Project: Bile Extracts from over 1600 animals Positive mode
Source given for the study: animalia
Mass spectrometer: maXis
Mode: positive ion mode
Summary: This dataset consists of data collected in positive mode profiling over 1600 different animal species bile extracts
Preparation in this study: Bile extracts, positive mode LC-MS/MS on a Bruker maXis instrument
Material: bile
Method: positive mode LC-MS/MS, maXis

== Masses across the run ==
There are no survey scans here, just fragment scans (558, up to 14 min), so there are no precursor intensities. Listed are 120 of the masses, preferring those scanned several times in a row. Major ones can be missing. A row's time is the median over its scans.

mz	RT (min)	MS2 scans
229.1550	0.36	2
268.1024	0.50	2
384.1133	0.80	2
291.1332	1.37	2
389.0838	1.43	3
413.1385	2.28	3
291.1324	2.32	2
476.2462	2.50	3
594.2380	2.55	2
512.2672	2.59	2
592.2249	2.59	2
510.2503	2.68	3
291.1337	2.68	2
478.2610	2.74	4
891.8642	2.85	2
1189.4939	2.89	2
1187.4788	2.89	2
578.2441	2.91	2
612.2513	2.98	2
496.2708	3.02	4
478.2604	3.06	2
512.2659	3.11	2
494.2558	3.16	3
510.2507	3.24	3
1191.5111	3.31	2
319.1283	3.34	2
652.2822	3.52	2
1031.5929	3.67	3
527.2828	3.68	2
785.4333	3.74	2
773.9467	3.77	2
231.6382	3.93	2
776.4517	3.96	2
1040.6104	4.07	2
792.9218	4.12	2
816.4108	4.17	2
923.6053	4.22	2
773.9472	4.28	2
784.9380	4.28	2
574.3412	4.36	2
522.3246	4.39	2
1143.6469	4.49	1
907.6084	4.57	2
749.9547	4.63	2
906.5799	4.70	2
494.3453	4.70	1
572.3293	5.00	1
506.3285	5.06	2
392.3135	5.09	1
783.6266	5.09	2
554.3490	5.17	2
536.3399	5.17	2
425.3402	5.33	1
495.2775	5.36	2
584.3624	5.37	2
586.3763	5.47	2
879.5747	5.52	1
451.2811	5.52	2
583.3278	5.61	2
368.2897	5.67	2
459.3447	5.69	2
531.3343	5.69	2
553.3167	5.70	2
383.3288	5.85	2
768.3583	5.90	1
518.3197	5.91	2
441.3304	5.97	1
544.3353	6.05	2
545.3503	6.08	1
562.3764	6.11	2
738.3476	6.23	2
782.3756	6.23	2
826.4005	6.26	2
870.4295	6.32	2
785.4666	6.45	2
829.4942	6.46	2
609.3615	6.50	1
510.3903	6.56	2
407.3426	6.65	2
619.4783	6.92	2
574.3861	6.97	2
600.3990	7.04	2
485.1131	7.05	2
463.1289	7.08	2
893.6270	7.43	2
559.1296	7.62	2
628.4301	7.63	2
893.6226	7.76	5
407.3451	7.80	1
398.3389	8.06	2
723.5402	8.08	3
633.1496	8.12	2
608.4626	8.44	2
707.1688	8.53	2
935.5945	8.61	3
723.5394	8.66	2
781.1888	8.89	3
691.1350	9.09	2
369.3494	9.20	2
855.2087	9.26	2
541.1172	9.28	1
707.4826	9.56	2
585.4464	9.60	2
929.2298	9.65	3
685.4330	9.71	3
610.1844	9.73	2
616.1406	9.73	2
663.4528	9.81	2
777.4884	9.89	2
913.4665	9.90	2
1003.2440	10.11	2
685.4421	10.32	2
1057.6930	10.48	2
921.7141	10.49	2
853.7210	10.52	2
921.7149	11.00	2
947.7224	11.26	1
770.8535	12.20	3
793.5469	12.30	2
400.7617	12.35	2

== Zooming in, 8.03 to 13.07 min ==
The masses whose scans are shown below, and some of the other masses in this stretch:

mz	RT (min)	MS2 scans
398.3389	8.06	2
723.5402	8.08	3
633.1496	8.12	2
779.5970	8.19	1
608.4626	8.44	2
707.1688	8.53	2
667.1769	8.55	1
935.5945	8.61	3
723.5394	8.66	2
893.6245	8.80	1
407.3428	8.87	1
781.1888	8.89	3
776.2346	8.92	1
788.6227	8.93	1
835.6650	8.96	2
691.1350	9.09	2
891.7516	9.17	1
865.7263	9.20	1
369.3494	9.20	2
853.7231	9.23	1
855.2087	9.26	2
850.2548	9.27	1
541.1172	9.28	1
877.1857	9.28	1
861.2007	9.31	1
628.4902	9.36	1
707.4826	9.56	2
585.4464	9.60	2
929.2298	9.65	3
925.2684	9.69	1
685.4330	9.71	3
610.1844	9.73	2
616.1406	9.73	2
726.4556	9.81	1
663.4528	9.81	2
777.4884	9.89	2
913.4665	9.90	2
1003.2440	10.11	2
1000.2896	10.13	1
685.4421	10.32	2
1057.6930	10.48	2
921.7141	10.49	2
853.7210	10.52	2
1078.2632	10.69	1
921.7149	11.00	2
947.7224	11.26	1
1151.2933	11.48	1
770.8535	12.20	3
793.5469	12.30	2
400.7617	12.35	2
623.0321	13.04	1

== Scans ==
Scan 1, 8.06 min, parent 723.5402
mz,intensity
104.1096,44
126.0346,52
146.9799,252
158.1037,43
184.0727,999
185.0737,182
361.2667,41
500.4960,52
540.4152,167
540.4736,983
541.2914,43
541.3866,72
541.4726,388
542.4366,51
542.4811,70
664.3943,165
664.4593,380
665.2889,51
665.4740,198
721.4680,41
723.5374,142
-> Ion formula probably C39H77N2NaO6P+. Confidence 0.75.

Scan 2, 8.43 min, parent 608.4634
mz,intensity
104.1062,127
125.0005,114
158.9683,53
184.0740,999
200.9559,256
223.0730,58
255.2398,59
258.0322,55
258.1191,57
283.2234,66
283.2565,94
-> Lipid: LPC 24:0 (C32H66NO7P, [M+H]+).
Assigned peaks: m/z 223.0730 C8H16O5P+; m/z 184.0740 C5H15NO4P+; m/z 158.9683 CH4O7P+; m/z 125.0005 C2H6O4P+; m/z 104.1062 C5H14NO+

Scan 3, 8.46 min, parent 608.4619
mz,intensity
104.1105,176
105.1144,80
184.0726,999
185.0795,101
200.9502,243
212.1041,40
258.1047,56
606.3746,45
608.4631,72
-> Likely the lipid LPC 24:0 (C32H66NO7P, [M+H]+). Confidence 0.78.
Assigned peaks: m/z 608.4631 C32H67NO7P+ precursor; m/z 212.1041 C7H19NO4P+; m/z 185.0795 C9H13O4+; m/z 184.0726 C5H15NO4P+

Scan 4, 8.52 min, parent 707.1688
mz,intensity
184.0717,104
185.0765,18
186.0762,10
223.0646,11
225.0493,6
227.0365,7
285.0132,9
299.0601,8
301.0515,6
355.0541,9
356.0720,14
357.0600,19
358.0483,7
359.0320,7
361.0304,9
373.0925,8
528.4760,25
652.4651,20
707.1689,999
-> Likely siloxane background ion. A better scan would help confirm this. Confidence 0.93.

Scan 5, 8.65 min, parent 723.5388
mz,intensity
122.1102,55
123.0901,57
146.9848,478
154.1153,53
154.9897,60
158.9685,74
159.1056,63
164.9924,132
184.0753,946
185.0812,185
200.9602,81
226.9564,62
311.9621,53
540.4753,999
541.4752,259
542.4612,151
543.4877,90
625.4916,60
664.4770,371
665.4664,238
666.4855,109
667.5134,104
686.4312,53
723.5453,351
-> Ion formula C39H77N2NaO6P+; adduct and structure open. Confidence 0.99. Likely class: Sphingolipids.
Assigned peaks: m/z 723.5453 C39H77N2NaO6P+ precursor; m/z 666.4855 C36H70NNaO6P+ loss of C3H7N; m/z 665.4664 C35H67N2NaO6P+ loss of C4H10; m/z 154.9897 C6H4O3P+; m/z 146.9848 C4H4O4P+; m/z 123.0901 C5H12N2Na+

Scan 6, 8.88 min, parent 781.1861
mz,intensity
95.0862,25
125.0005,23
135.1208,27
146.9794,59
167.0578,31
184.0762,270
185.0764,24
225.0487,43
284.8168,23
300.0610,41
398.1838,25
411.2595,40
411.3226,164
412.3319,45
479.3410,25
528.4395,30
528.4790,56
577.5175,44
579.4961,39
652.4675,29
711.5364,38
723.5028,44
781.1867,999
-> Likely siloxane background ion. A better scan would help confirm this. Confidence 0.93.

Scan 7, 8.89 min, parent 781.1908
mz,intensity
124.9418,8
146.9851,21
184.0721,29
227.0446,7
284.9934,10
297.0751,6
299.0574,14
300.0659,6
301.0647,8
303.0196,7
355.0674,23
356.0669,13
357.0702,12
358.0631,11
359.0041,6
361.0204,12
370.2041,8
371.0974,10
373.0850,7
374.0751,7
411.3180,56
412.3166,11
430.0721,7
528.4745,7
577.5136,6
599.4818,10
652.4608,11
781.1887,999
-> Likely siloxane background ion. A better scan would help confirm this. Confidence 0.93.

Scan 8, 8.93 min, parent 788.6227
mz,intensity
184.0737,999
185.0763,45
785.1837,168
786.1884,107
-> Likely formula C44H86NO8P ([M+H]+, ion C44H87NO8P+). Confidence 0.99. Likely class: Glycerophospholipids.
Assigned peaks: m/z 184.0737 C5H15NO4P+

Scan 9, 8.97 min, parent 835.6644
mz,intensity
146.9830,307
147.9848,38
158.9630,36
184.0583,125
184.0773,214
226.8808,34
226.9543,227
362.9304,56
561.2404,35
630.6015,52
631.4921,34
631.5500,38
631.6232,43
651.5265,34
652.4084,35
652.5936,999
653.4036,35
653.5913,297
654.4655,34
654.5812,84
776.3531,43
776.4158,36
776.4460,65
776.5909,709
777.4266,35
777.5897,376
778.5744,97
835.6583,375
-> Likely the lipid SM 42:2;O2 (C47H93N2O6P, [M+Na]+). Confidence 0.84.
Assigned peaks: m/z 835.6583 C47H93N2NaO6P+ precursor; m/z 777.5897 C43H83N2NaO6P+ loss of C4H10; m/z 776.5909 C44H84NNaO6P+ loss of C3H9N; m/z 654.5812 C41H77NNaO3+ loss of C6H16NO3P; m/z 184.0773 C12H10NO+

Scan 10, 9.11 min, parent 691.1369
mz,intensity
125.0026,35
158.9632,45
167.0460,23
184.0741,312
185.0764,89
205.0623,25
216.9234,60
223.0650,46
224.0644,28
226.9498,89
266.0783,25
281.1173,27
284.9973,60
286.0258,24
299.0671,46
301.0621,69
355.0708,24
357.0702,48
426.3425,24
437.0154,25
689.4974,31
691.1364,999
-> Likely inorganic or metal-containing ion. A better scan would help confirm this. Confidence 0.78.

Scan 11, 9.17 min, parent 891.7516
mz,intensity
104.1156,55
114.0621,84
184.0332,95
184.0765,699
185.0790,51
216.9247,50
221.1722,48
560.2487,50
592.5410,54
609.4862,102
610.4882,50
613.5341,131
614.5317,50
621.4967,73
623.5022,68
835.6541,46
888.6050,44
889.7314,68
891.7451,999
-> Likely formula C50H100NO8P ([M+NH4]+, ion C50H104N2O8P+). Confidence 0.80.
Assigned peaks: m/z 891.7451 C50H104N2O8P+ precursor; m/z 623.5022 C34H72O7P+; m/z 621.4967 C33H70N2O6P+; m/z 613.5341 C37H74O4P+; m/z 609.4862 C33H70O7P+; m/z 592.5410 C34H75NO4P+; m/z 184.0765 C12H10NO+

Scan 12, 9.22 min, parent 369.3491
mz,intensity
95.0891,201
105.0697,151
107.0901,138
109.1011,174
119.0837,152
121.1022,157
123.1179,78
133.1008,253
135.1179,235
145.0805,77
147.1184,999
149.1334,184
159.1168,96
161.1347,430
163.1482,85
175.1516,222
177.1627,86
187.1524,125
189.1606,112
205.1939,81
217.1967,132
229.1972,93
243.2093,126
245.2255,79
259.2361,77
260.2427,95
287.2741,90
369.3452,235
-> Ion formula C27H45+; adduct and structure open. A better scan would help confirm this. Confidence 0.98.
Assigned peaks: m/z 287.2741 C21H35+ loss of C6H10; m/z 245.2255 C18H29+ loss of C9H16; m/z 243.2093 C18H27+ loss of C9H18; m/z 229.1972 C17H25+ loss of C10H20; m/z 217.1967 C16H25+ loss of C11H20; m/z 205.1939 C15H25+ loss of C12H20; m/z 177.1627 C13H21+ loss of C14H24; m/z 163.1482 C12H19+; m/z 159.1168 C12H15+; m/z 149.1334 C11H17+; m/z 147.1184 C11H15+; m/z 135.1179 C10H15+; m/z 133.1008 C10H13+; m/z 123.1179 C9H15+; m/z 121.1022 C9H13+; m/z 109.1011 C8H13+; m/z 105.0697 C8H9+

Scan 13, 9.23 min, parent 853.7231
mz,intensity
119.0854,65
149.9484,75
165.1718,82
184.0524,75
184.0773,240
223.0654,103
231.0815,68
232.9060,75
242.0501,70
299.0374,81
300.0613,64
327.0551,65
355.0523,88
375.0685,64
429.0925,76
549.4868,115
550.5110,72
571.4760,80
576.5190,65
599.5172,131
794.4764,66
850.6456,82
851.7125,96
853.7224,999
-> Ion formula probably C55H97O6+. A better scan would help confirm this.

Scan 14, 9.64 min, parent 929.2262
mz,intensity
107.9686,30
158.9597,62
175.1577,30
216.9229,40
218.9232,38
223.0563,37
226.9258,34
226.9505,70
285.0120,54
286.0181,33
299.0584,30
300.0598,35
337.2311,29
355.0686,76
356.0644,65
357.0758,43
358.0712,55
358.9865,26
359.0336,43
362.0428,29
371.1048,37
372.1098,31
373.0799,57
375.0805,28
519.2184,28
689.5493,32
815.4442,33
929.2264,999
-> Likely siloxane background ion. A better scan would help confirm this. Confidence 0.93.

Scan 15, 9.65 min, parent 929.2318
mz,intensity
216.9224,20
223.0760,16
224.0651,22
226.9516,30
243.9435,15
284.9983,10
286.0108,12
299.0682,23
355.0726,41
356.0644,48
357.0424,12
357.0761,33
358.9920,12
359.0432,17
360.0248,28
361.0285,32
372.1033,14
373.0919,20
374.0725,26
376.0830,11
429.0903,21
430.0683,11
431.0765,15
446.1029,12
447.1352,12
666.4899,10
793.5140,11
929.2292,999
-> Likely siloxane background ion. A better scan would help confirm this. Confidence 0.92.

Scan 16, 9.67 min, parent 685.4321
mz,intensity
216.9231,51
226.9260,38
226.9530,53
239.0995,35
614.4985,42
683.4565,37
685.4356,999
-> Ion formula probably C42H63NaO4P+. This ion alone may not settle the call.

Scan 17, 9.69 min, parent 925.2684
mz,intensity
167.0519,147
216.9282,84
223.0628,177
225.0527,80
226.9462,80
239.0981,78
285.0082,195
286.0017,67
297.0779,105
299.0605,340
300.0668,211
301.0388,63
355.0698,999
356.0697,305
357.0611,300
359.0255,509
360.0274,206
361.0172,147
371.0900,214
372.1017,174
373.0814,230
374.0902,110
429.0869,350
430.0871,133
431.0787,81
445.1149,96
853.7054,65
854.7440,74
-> Likely siloxane background ion. A better scan would help confirm this. Confidence 0.93.

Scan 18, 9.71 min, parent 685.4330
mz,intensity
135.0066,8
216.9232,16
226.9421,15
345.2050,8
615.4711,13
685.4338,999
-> Ion formula probably C42H63NaO4P+. This ion alone may not settle the call.

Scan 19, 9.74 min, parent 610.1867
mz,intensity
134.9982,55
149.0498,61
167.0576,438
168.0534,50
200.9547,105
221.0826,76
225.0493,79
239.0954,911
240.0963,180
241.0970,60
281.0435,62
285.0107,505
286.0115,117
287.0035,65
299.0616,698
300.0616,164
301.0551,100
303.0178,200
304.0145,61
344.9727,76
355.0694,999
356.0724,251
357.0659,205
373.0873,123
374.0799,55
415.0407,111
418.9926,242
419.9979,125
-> Likely siloxane background ion. Confidence 0.95.

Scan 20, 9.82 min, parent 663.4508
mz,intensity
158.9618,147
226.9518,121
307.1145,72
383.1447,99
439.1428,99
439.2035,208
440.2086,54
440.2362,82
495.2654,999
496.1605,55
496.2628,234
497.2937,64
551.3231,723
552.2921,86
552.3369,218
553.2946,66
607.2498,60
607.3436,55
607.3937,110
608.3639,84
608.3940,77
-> [M+H]+ of C42H63O4P, probably Tris(2,4-di-tert-butylphenyl)phosphate, CC(C)(C)c1ccc(OP(=O)(Oc2ccc(C(C)(C)C)cc2C(C)(C)C)Oc2ccc(C(C)(C)C)cc2C(C)(C)C)c(C(C)(C)C)c1. Confidence 0.81. Likely class: Organic phosphoric acids and derivatives.
Assigned peaks: m/z 607.3937 C38H56O4P+ loss of C4H8; m/z 495.2654 C30H40O4P+ loss of C12H24; m/z 439.2035 C26H32O4P+; m/z 383.1447 C22H24O4P+; m/z 307.1145 C23H15O+
Ranked candidates for C42H63O4P [M+H]+: Tris(2,4-di-tert-butylphenyl)phosphate, CC(C)(C)c1ccc(OP(=O)(Oc2ccc(C(C)(C)C)cc2C(C)(C)C)Oc2ccc(C(C)(C)C)cc2C(C)(C)C)c(C(C)(C)C)c1, p=81%; none of these, p=19%

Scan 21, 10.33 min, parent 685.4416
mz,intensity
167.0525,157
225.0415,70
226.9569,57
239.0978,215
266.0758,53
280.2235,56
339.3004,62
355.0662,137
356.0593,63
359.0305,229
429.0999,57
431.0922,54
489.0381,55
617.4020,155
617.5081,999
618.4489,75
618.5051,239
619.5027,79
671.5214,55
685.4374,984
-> Likely siloxane background ion. A better scan would help confirm this. Confidence 0.92.

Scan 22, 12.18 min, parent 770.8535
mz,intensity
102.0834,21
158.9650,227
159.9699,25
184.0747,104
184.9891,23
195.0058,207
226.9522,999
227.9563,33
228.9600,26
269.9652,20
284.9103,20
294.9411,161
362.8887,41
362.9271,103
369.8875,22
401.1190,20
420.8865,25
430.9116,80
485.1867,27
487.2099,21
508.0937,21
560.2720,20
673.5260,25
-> Likely salt cluster ion. Confidence 0.90.

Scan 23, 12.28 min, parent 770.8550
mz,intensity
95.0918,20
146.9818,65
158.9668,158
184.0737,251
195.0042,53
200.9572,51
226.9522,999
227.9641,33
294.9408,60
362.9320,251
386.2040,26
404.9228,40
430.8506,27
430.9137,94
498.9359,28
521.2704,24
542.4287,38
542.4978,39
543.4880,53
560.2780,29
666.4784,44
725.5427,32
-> Likely salt cluster ion. A better scan would help confirm this. Confidence 0.88.

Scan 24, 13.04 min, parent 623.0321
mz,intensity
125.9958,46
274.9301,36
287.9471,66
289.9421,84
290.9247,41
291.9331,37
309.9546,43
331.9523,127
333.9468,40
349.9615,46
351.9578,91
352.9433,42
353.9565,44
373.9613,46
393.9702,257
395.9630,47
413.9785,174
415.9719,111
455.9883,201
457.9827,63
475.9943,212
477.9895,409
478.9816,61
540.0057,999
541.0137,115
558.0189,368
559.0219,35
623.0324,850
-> Candidate ion formulas, none certain: C21H19O22+, score 0.09.

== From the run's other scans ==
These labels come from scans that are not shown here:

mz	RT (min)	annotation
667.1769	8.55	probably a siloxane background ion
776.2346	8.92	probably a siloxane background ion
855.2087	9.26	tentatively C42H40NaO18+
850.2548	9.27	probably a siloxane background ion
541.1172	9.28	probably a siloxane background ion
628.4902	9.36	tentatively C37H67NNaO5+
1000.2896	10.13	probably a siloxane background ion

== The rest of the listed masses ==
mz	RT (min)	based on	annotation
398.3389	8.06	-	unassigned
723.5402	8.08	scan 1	tentatively C39H77N2NaO6P+
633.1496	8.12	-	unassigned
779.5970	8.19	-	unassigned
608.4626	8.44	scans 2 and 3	LPC 24:0, C32H66NO7P [M+H]+
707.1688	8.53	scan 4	probably a siloxane background ion
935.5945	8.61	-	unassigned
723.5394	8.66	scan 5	C39H77N2NaO6P+
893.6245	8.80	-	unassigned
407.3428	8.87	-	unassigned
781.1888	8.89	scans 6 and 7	probably a siloxane background ion
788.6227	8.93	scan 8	probably C44H86NO8P [M+H]+
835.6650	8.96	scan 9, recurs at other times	likely SM 42:2;O2, C47H93N2O6P [M+Na]+ (perhaps background, or a peak's tail)
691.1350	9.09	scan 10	probably an inorganic or metal-containing ion
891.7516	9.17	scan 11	probably C50H100NO8P [M+NH4]+
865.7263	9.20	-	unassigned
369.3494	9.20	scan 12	probably C27H45+
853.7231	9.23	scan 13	tentatively C55H97O6+
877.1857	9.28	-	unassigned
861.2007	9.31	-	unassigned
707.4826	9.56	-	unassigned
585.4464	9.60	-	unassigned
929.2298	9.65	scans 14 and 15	probably a siloxane background ion
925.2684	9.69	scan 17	probably a siloxane background ion
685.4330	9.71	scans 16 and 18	tentatively C42H63NaO4P+
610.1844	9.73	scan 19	probably a siloxane background ion
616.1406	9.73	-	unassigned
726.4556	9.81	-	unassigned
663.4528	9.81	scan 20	likely Tris(2,4-di-tert-butylphenyl)phosphate, C42H63O4P [M+H]+, usually a lab contaminant
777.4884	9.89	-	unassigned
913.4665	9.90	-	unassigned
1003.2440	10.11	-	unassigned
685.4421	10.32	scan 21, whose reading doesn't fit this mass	unassigned
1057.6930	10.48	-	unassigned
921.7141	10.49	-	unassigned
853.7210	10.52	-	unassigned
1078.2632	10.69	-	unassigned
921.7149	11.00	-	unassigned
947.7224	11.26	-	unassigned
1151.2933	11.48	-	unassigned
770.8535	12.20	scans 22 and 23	probably a salt cluster ion
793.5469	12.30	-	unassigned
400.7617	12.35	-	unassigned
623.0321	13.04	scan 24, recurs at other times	unassigned (perhaps background, or a peak's tail)